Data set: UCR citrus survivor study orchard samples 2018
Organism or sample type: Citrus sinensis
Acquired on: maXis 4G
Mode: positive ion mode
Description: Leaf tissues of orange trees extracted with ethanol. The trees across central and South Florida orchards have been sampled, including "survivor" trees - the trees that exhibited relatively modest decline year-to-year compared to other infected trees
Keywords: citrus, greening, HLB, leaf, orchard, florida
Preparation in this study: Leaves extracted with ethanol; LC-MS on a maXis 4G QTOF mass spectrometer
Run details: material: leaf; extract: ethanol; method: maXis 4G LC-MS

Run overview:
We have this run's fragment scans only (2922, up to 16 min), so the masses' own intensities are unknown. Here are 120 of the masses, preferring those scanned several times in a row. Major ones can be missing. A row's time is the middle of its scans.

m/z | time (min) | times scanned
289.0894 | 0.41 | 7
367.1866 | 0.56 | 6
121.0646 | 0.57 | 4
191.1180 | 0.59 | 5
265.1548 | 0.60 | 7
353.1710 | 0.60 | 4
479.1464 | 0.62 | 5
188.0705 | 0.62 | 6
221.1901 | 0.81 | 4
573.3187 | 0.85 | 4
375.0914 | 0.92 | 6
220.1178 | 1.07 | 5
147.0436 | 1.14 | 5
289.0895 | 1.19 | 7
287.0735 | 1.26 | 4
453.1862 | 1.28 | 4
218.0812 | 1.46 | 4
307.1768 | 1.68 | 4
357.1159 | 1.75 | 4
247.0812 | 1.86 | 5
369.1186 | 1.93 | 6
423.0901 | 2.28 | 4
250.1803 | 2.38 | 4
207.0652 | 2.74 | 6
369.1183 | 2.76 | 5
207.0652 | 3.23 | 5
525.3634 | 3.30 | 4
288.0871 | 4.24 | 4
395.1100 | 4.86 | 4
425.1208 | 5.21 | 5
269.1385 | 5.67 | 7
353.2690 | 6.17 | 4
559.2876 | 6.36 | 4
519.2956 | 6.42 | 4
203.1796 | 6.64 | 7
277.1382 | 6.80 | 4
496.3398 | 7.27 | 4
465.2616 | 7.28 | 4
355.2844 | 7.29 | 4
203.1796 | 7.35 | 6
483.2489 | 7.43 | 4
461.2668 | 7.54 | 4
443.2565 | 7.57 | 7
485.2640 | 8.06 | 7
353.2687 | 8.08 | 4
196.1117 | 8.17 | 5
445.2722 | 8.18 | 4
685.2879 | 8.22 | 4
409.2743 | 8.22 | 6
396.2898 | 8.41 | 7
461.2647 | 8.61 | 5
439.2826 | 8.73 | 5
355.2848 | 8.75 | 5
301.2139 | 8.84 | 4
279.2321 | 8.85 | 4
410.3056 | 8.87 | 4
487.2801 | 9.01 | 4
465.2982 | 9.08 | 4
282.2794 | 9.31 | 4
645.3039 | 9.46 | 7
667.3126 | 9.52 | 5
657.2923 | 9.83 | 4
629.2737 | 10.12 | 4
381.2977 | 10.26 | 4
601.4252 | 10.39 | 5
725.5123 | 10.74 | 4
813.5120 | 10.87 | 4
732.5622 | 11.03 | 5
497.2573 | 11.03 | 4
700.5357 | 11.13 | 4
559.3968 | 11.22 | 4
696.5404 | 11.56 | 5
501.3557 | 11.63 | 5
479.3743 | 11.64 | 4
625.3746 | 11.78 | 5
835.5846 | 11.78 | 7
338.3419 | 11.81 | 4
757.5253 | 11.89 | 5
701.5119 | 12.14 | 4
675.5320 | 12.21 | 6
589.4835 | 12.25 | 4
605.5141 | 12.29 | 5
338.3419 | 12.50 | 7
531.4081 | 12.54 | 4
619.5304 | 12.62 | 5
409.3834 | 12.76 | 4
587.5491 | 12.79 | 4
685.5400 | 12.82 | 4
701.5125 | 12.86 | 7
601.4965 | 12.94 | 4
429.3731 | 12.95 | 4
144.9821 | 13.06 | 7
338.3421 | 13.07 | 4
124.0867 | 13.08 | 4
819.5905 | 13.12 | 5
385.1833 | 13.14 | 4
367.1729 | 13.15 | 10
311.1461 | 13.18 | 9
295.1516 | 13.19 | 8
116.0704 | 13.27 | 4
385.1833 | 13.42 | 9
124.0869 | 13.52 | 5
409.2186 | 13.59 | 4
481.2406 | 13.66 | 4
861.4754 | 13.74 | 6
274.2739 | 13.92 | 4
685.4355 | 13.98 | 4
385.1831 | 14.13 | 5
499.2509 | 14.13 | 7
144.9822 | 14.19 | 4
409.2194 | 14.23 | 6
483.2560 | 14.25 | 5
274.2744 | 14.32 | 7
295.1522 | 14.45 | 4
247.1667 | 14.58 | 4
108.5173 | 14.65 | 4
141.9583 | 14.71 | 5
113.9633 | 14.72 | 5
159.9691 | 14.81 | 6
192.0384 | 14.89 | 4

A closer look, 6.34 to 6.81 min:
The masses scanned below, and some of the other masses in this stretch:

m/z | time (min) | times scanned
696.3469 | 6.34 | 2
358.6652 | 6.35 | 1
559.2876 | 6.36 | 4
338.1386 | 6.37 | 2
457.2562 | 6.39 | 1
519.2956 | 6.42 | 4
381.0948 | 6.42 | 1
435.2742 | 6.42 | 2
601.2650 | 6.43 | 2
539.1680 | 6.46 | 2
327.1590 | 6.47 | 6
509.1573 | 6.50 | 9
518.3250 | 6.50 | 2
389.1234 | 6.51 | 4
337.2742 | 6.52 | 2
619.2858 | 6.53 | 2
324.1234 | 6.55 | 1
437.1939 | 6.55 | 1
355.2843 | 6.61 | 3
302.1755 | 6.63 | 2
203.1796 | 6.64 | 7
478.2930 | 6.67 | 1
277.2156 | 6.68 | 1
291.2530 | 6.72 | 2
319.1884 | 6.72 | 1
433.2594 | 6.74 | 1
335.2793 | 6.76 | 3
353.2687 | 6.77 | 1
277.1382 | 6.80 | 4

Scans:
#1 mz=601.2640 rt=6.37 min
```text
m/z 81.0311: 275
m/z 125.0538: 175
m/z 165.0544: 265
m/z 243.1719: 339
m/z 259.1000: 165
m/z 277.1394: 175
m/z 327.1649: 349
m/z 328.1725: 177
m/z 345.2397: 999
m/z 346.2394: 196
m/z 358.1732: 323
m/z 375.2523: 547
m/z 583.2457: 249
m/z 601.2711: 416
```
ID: Best ion formula, uncertain: C27H46NaO11S+. A better scan would help confirm this. Estimated probability 0.78.
Peak formulas, by exact mass: 601.2711 = precursor; 375.2523 = C23H35O4+; 345.2397 = C20H34NaO3+; 327.1649 = C13H27O9+; 259.1000 = C12H19O4S+; 243.1719 = C15H24NaO+; 165.0544 = C9H9O3+; 81.0311 = C3H6NaO+

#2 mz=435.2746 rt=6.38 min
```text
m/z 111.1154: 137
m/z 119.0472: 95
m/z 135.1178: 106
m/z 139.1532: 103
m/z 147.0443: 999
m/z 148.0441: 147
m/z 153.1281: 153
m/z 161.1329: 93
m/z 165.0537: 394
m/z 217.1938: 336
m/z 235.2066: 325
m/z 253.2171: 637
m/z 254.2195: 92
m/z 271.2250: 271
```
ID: Best ion formula, uncertain: C25H39O6+. A better scan would help confirm this. Estimated probability 0.74.
Peak formulas, by exact mass: 253.2171 = C16H29O2+; 165.0537 = C9H9O3+; 161.1329 = C12H17+; 153.1281 = C10H17O+; 147.0443 = C9H7O2+

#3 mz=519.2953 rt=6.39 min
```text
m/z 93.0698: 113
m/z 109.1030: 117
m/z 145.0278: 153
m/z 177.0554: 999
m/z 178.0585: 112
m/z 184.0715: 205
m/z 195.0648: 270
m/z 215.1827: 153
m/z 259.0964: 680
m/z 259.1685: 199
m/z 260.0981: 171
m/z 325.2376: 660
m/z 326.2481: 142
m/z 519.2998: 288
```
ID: The ion is C29H43O8+. Estimated probability 0.91.
Peak formulas, by exact mass: 519.2998 = precursor; 325.2376 = C19H33O4+; 259.1685 = C17H23O2+; 259.0964 = C15H15O4+; 195.0648 = C10H11O4+; 177.0554 = C10H9O3+; 145.0278 = C9H5O2+; 93.0698 = C7H9+

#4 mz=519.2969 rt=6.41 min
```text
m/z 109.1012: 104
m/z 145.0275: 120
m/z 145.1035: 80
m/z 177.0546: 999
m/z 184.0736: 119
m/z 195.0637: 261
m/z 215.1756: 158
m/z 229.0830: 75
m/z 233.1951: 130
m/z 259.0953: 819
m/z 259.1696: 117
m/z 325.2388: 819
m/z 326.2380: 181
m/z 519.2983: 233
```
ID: Best ion formula, uncertain: C29H43O8+. A better scan would help confirm this. Estimated probability 0.75.
Peak formulas, by exact mass: 519.2983 = precursor; 259.1696 = C17H23O2+; 259.0953 = C15H15O4+; 177.0546 = C10H9O3+; 145.0275 = C9H5O2+; 109.1012 = C8H13+

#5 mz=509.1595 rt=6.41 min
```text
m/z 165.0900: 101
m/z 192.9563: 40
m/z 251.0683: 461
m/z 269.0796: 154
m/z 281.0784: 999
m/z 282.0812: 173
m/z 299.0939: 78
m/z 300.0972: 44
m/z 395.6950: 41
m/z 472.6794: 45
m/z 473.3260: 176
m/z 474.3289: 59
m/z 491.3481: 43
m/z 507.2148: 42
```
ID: Best ion formula, uncertain: C29H26NaO7+. A better scan would help confirm this. Estimated probability 0.64.
Peak formulas, by exact mass: 281.0784 = C15H14NaO4+; 269.0796 = C16H13O4+; 251.0683 = C14H12NaO3+; 165.0900 = C10H13O2+

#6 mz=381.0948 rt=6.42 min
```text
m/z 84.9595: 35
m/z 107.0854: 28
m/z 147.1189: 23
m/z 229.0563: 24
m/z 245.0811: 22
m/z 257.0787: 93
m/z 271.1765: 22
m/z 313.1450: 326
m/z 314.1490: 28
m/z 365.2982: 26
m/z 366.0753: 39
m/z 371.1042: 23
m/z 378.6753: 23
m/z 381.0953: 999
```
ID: Best ion formula, uncertain: C19H18NaO7+.

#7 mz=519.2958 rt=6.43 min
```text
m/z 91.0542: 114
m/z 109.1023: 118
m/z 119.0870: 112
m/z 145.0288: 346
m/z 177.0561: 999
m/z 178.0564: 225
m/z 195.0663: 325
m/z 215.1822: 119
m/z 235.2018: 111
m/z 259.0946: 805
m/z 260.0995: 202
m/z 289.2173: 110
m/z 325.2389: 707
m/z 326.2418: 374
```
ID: Best ion formula, uncertain: C29H43O8+. A better scan would help confirm this.

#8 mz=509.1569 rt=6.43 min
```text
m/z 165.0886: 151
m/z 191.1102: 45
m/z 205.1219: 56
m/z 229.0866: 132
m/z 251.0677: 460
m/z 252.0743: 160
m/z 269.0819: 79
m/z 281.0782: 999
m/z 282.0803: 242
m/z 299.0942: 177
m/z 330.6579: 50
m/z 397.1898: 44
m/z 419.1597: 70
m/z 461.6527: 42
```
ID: Ion C29H26NaO7+, likely [M+Na]+ of C29H26O7; structure open. A better scan would help confirm this. Estimated probability 0.86.
Peak formulas, by exact mass: 419.1597 = C27H24NaO3+ (loss of C2H2O4); 281.0782 = C15H14NaO4+; 251.0677 = C14H12NaO3+; 229.0866 = C14H13O3+; 205.1219 = C13H17O2+; 165.0886 = C8H14NaO2+

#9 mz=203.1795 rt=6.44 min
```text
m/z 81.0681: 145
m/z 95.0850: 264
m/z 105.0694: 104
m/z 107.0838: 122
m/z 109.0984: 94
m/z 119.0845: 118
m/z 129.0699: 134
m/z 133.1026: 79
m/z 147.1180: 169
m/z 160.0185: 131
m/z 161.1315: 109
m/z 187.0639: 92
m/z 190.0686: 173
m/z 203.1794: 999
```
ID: Losses from the precursor: C3H6 to 161.1315, C4H8 to 147.1180. Fragments with one fitting formula: 105.0694 C8H9+, 95.0850 C7H11+.

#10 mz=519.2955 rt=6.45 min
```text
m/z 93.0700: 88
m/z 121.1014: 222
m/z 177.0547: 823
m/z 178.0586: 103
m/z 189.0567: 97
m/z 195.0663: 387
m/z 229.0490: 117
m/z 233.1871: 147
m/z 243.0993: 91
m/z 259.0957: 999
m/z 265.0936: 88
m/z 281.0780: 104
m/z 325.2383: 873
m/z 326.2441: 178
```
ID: Best ion formula, uncertain: C29H43O8+. Estimated probability 0.78.
Peak formulas, by exact mass: 325.2383 = C19H33O4+; 259.0957 = C15H15O4+; 229.0490 = C13H9O4+; 177.0547 = C10H9O3+; 121.1014 = C9H13+; 93.0700 = C7H9+

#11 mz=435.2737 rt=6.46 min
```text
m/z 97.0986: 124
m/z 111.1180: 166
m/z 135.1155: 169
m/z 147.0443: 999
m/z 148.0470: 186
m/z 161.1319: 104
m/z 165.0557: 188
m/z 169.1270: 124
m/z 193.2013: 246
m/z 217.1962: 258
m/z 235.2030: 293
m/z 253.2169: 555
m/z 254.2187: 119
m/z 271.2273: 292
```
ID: The ion is C25H39O6+. Estimated probability 0.93.
Peak formulas, by exact mass: 271.2273 = C16H31O3+; 253.2169 = C16H29O2+; 161.1319 = C12H17+; 147.0443 = C9H7O2+

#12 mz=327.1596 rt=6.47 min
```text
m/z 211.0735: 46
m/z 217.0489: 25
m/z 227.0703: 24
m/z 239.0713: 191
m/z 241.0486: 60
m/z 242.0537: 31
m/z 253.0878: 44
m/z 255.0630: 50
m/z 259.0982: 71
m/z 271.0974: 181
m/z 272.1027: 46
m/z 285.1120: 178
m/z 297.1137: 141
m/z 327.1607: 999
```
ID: The ion is C20H23O4+. A better scan would help confirm this.

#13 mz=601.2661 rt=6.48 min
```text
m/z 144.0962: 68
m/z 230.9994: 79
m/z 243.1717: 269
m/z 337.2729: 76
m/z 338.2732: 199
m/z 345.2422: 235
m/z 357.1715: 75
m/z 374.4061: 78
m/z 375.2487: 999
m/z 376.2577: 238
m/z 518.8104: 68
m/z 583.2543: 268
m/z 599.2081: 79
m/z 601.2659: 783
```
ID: Best ion formula, uncertain: C27H46NaO11S+. A better scan would help confirm this. Estimated probability 0.79.
Peak formulas, by exact mass: 601.2659 = precursor; 583.2543 = C27H44NaO10S+ (loss of H2O); 375.2487 = C21H36NaO4+; 345.2422 = C22H33O3+; 337.2729 = C21H37O3+; 243.1717 = C15H24NaO+

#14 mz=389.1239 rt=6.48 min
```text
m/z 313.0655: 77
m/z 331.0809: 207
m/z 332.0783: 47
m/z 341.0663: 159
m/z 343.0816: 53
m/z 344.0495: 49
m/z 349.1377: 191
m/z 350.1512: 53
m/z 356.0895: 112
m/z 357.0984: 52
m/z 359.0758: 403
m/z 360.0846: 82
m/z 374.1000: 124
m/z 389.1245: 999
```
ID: Ion C20H21O8+, likely [M+H]+ of C20H20O8; structure open. Estimated probability 0.90. Class: Flavonoids.
Ranked candidates for C20H20O8 [M+H]+: 0.07 Artemetin, COc1ccc(-c2oc3cc(OC)c(OC)c(O)c3c(=O)c2OC)cc1OC; 0.04 5-Demethylnobiletin, COc1ccc(-c2cc(=O)c3c(O)c(OC)c(OC)c(OC)c3o2)cc1OC; 0.03 COc1cc(OC)cc(-c2oc3cc(OC)c(O)c(OC)c3c(=O)c2OC)c1; 0.86 other
Peak formulas, by exact mass: 389.1245 = precursor; 374.1000 = C19H18O8+•; 360.0846 = C18H16O8+•; 359.0758 = C18H15O8+ (loss of C2H6); 356.0895 = C19H16O7+•; 343.0816 = C18H15O7+ (loss of C2H6O); 341.0663 = C18H13O7+; 331.0809 = C17H15O7+ (loss of C3H6O)

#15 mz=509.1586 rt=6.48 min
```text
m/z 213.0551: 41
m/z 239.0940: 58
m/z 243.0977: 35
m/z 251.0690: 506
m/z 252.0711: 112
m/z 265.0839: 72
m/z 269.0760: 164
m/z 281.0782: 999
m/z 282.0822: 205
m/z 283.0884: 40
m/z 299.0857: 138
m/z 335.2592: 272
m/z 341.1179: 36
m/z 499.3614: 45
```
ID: Best ion formula, uncertain: C29H26NaO7+. A better scan would help confirm this.

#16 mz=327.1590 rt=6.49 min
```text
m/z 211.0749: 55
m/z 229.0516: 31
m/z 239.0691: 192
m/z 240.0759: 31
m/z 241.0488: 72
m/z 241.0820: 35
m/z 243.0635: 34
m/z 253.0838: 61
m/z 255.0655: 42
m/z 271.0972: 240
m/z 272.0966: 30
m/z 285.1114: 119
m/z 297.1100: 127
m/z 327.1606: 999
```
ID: Ion C20H23O4+, likely [M+H]+ of C20H22O4; structure open. A better scan would help confirm this. Estimated probability 0.92.
Ranked candidates for C20H22O4 [M+H]+: 0.09 Dentatin, C=CC(C)(C)c1c2c(c(OC)c3ccc(=O)oc13)C=CC(C)(C)O2; 0.07 C=CC(C)(C)c1c(OC)c2c(c3ccc(=O)oc13)OC(C)(C)C=C2; 0.84 other
Peak formulas, by exact mass: 327.1606 = precursor; 285.1114 = C17H17O4+ (loss of C3H6); 271.0972 = C16H15O4+ (loss of C4H8); 255.0655 = C15H11O4+ (loss of C5H12); 241.0488 = C14H9O4+ (loss of C6H14); 239.0691 = C15H11O3+ (loss of C5H12O); 211.0749 = C14H11O2+

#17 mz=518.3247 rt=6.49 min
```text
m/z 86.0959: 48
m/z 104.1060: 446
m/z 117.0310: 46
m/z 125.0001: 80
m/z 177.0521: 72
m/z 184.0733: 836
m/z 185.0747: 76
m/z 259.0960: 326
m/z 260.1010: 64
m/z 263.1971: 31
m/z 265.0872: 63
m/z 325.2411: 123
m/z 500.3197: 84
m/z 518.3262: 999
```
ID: Level 3: LPC 18:3 | C26H48NO7P | [M+H]+.
Peak formulas, by exact mass: 518.3262 = precursor; 259.0960 = C15H15O4+; 184.0733 = C5H15NO4P+; 125.0001 = C2H6O4P+; 104.1060 = C5H14NO+; 86.0959 = C5H12N+

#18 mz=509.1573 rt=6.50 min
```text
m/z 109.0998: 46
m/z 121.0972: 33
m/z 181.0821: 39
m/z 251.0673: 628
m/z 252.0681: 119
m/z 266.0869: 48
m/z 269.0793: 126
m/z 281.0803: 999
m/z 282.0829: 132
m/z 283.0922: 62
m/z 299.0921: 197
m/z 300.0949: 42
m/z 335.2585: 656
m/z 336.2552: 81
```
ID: Best ion formula, uncertain: C29H26NaO7+. A better scan would help confirm this. Estimated probability 0.73.
Peak formulas, by exact mass: 299.0921 = C17H15O5+; 281.0803 = C17H13O4+; 269.0793 = C14H14NaO4+; 251.0673 = C14H12NaO3+

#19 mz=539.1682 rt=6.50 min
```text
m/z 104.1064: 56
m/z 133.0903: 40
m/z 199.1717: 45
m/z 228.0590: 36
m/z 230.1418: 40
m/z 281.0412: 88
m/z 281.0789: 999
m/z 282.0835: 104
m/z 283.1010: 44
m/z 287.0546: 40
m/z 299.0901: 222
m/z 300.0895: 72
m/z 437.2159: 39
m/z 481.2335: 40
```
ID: Best ion formula, uncertain: C30H28NaO8+. Estimated probability 0.79.
Peak formulas, by exact mass: 287.0546 = C15H11O6+; 281.0789 = C15H14NaO4+; 281.0412 = C14H10NaO5+

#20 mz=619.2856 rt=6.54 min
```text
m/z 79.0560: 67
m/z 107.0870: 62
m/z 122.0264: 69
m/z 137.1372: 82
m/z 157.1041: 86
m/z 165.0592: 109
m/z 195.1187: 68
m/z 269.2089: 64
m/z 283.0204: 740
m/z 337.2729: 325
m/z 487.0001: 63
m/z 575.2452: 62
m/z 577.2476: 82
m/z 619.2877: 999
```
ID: Tentatively the lipid LPI 18:2 (C27H49O12P, [M+Na]+). A better scan would help confirm this. Estimated probability 0.69.
Peak formulas, by exact mass: 619.2877 = precursor; 337.2729 = C21H37O3+; 269.2089 = C14H30NaO3+

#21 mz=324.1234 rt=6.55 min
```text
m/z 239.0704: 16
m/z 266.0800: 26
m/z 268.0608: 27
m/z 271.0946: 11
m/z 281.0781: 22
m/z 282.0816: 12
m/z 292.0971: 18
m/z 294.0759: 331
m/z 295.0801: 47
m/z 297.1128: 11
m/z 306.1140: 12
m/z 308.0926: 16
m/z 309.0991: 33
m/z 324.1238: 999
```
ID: The ion is C19H18NO4+. Estimated probability 1.00. Class: Quinolines and derivatives.
Peak formulas, by exact mass: 324.1238 = precursor; 309.0991 = C18H15NO4+•; 308.0926 = C18H14NO4+ (loss of CH4); 294.0759 = C17H12NO4+ (loss of C2H6); 292.0971 = C18H14NO3+ (loss of CH4O); 268.0608 = C15H10NO4+ (loss of C4H8); 266.0800 = C16H12NO3+ (loss of C3H6O); 239.0704 = C15H11O3+ (loss of C4H7NO)

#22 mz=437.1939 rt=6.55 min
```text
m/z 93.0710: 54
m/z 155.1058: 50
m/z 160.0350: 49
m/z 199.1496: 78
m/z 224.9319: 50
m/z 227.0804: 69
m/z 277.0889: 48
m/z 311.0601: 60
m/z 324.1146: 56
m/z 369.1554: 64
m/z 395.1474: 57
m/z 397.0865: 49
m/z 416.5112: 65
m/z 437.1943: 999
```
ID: Best ion formula, uncertain: C24H30NaO6+. A better scan would help confirm this.

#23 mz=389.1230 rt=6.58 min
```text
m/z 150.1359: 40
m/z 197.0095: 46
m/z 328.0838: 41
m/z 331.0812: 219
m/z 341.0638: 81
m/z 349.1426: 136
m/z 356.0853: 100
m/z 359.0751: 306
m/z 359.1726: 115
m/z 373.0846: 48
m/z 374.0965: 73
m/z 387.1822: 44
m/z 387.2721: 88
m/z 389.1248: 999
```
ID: [M+H]+ of C20H20O8; a weak lead is Artemetin, COc1ccc(-c2oc3cc(OC)c(OC)c(O)c3c(=O)c2OC)cc1OC or something close to it.

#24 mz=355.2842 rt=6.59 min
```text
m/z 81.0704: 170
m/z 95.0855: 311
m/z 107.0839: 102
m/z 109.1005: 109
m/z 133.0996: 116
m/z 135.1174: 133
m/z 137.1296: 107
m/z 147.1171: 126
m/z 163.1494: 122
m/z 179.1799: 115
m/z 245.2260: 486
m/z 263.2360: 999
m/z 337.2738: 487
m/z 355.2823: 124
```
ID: Level 3: C21H38O4 | [M+H]+ | MG 18:2 or isomer. Class: monoacylglycerol.
Peak formulas, by exact mass: 355.2823 = precursor; 337.2738 = C21H37O3+ (loss of H2O); 263.2360 = C18H31O+ (loss of C3H8O3); 245.2260 = C18H29+; 179.1799 = C13H23+; 147.1171 = C11H15+; 135.1174 = C10H15+; 109.1005 = C8H13+; 95.0855 = C7H11+; 81.0704 = C6H9+

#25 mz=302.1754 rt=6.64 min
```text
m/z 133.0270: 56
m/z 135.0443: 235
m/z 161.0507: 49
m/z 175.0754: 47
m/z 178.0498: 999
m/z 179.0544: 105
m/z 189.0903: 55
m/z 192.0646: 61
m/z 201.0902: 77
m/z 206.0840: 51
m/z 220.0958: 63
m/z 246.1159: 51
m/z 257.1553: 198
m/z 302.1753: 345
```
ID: Ion C18H24NO3+, likely [M+H]+ of C18H23NO3; structure open. Estimated probability 0.98. Class: Prenol lipids.
Peak formulas, by exact mass: 302.1753 = precursor; 220.0958 = C12H14NO3+ (loss of C6H10); 201.0902 = C13H13O2+; 192.0646 = C10H10NO3+; 189.0903 = C12H13O2+; 178.0498 = C9H8NO3+; 175.0754 = C11H11O2+; 135.0443 = C8H7O2+

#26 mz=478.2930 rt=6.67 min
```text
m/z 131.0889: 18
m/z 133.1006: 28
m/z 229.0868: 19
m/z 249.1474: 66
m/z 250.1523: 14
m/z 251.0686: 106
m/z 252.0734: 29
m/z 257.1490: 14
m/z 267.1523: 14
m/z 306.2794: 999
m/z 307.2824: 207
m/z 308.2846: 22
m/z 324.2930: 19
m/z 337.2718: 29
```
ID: [M+H]+ of C23H44NO7P; a weak lead is GP-NAE 18:2, CCCCCC=CCC=CCCCCCCCC(=O)NCCOP(=O)(O)OCC(O)CO or something close to it. Estimated probability 0.52. Class: Glycerophospholipids.
Peak formulas, by exact mass: 306.2794 = C20H36NO+; 251.0686 = C9H16O6P+; 249.1474 = C15H21O3+

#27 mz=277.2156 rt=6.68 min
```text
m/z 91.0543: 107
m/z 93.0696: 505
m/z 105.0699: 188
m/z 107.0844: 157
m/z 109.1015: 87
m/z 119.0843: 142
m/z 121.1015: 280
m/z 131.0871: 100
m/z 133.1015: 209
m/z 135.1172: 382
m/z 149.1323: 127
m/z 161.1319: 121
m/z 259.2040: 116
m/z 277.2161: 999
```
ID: The ion is C18H29O2+. Estimated probability 1.00.
Peak formulas, by exact mass: 277.2161 = precursor; 161.1319 = C12H17+; 149.1323 = C11H17+; 135.1172 = C10H15+; 133.1015 = C10H13+; 121.1015 = C9H13+; 109.1015 = C8H13+; 105.0699 = C8H9+; 93.0696 = C7H9+; 91.0543 = C7H7+

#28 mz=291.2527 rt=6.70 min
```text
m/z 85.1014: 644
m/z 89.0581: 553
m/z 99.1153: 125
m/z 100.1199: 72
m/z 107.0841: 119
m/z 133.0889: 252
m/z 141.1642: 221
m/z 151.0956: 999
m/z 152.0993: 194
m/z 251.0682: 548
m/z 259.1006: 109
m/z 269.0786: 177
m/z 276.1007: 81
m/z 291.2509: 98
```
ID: The ion is C16H35O4+. A better scan would help confirm this.

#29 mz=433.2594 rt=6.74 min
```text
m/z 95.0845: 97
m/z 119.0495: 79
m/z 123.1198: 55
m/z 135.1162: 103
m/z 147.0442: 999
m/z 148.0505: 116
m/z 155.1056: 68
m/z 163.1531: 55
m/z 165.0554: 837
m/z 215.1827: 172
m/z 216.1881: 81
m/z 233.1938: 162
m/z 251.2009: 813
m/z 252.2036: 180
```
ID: Best ion formula, uncertain: C25H37O6+. This ion alone may not settle the call. Estimated probability 0.71.
Peak formulas, by exact mass: 251.2009 = C16H27O2+; 165.0554 = C9H9O3+; 155.1056 = C9H15O2+; 147.0442 = C9H7O2+; 135.1162 = C10H15+; 119.0495 = C8H7O+; 95.0845 = C7H11+

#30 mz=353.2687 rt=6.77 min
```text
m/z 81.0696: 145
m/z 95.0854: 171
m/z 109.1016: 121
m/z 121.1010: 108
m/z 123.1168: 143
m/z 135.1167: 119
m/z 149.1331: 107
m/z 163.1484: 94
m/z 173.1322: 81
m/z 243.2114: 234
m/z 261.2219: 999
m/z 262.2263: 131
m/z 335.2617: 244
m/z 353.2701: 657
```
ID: The ion is C21H37O4+. Estimated probability 1.00. Class: Fatty Acyls.
Peak formulas, by exact mass: 353.2701 = precursor; 261.2219 = C18H29O+ (loss of C3H8O3); 243.2114 = C18H27+; 173.1322 = C13H17+; 163.1484 = C12H19+; 149.1331 = C11H17+; 135.1167 = C10H15+; 123.1168 = C9H15+; 121.1010 = C9H13+; 109.1016 = C8H13+; 95.0854 = C7H11+; 81.0696 = C6H9+

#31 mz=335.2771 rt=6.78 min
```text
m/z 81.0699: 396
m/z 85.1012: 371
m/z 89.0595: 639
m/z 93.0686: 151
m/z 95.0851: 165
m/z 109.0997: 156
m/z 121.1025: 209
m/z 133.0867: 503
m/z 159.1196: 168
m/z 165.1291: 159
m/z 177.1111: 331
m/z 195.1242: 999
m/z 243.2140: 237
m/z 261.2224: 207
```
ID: Fragments with one fitting formula: 95.0851 C7H11+, 89.0595 C4H9O2+, 85.1012 C6H13+, 81.0699 C6H9+. Commonly read as 89.0595 (polyethylene glycol unit), though other structures fit.

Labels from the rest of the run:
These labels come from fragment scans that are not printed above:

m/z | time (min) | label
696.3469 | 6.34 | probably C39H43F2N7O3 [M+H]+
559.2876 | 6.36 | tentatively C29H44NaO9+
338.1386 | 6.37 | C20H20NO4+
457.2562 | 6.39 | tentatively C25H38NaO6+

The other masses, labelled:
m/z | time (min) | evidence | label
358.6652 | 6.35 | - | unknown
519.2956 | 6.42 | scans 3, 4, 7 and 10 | C29H43O8+
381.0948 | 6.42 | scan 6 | tentatively C19H18NaO7+
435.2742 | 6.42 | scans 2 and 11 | tentatively C25H39O6+
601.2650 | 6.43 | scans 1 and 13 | tentatively C27H46NaO11S+
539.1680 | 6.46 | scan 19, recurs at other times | tentatively C30H28NaO8+ (perhaps background, or a peak's tail)
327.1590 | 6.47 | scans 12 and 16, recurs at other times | probably C20H22O4 [M+H]+ (perhaps background, or a peak's tail)
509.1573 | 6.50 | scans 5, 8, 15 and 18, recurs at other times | probably C29H26O7 [M+Na]+ (perhaps background, or a peak's tail)
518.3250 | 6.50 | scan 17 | LPC 18:3, C26H48NO7P [M+H]+
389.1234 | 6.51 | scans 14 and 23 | tentatively Artemetin or an isomer, C20H20O8 [M+H]+
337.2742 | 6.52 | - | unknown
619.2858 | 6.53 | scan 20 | tentatively LPI 18:2, C27H49O12P [M+Na]+
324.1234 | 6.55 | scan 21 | C19H18NO4+
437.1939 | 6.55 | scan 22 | tentatively C24H30NaO6+
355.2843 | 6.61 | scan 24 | tentatively MG 18:2 or an isomer, C21H38O4 [M+H]+
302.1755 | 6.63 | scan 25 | probably C18H23NO3 [M+H]+
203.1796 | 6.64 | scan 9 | unknown
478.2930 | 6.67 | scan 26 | tentatively GP-NAE 18:2 or an isomer, C23H44NO7P [M+H]+
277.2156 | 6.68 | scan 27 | C18H29O2+
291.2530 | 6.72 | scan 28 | probably C16H35O4+
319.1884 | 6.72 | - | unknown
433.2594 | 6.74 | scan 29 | tentatively C25H37O6+
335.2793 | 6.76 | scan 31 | unknown
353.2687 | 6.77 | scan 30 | C21H37O4+
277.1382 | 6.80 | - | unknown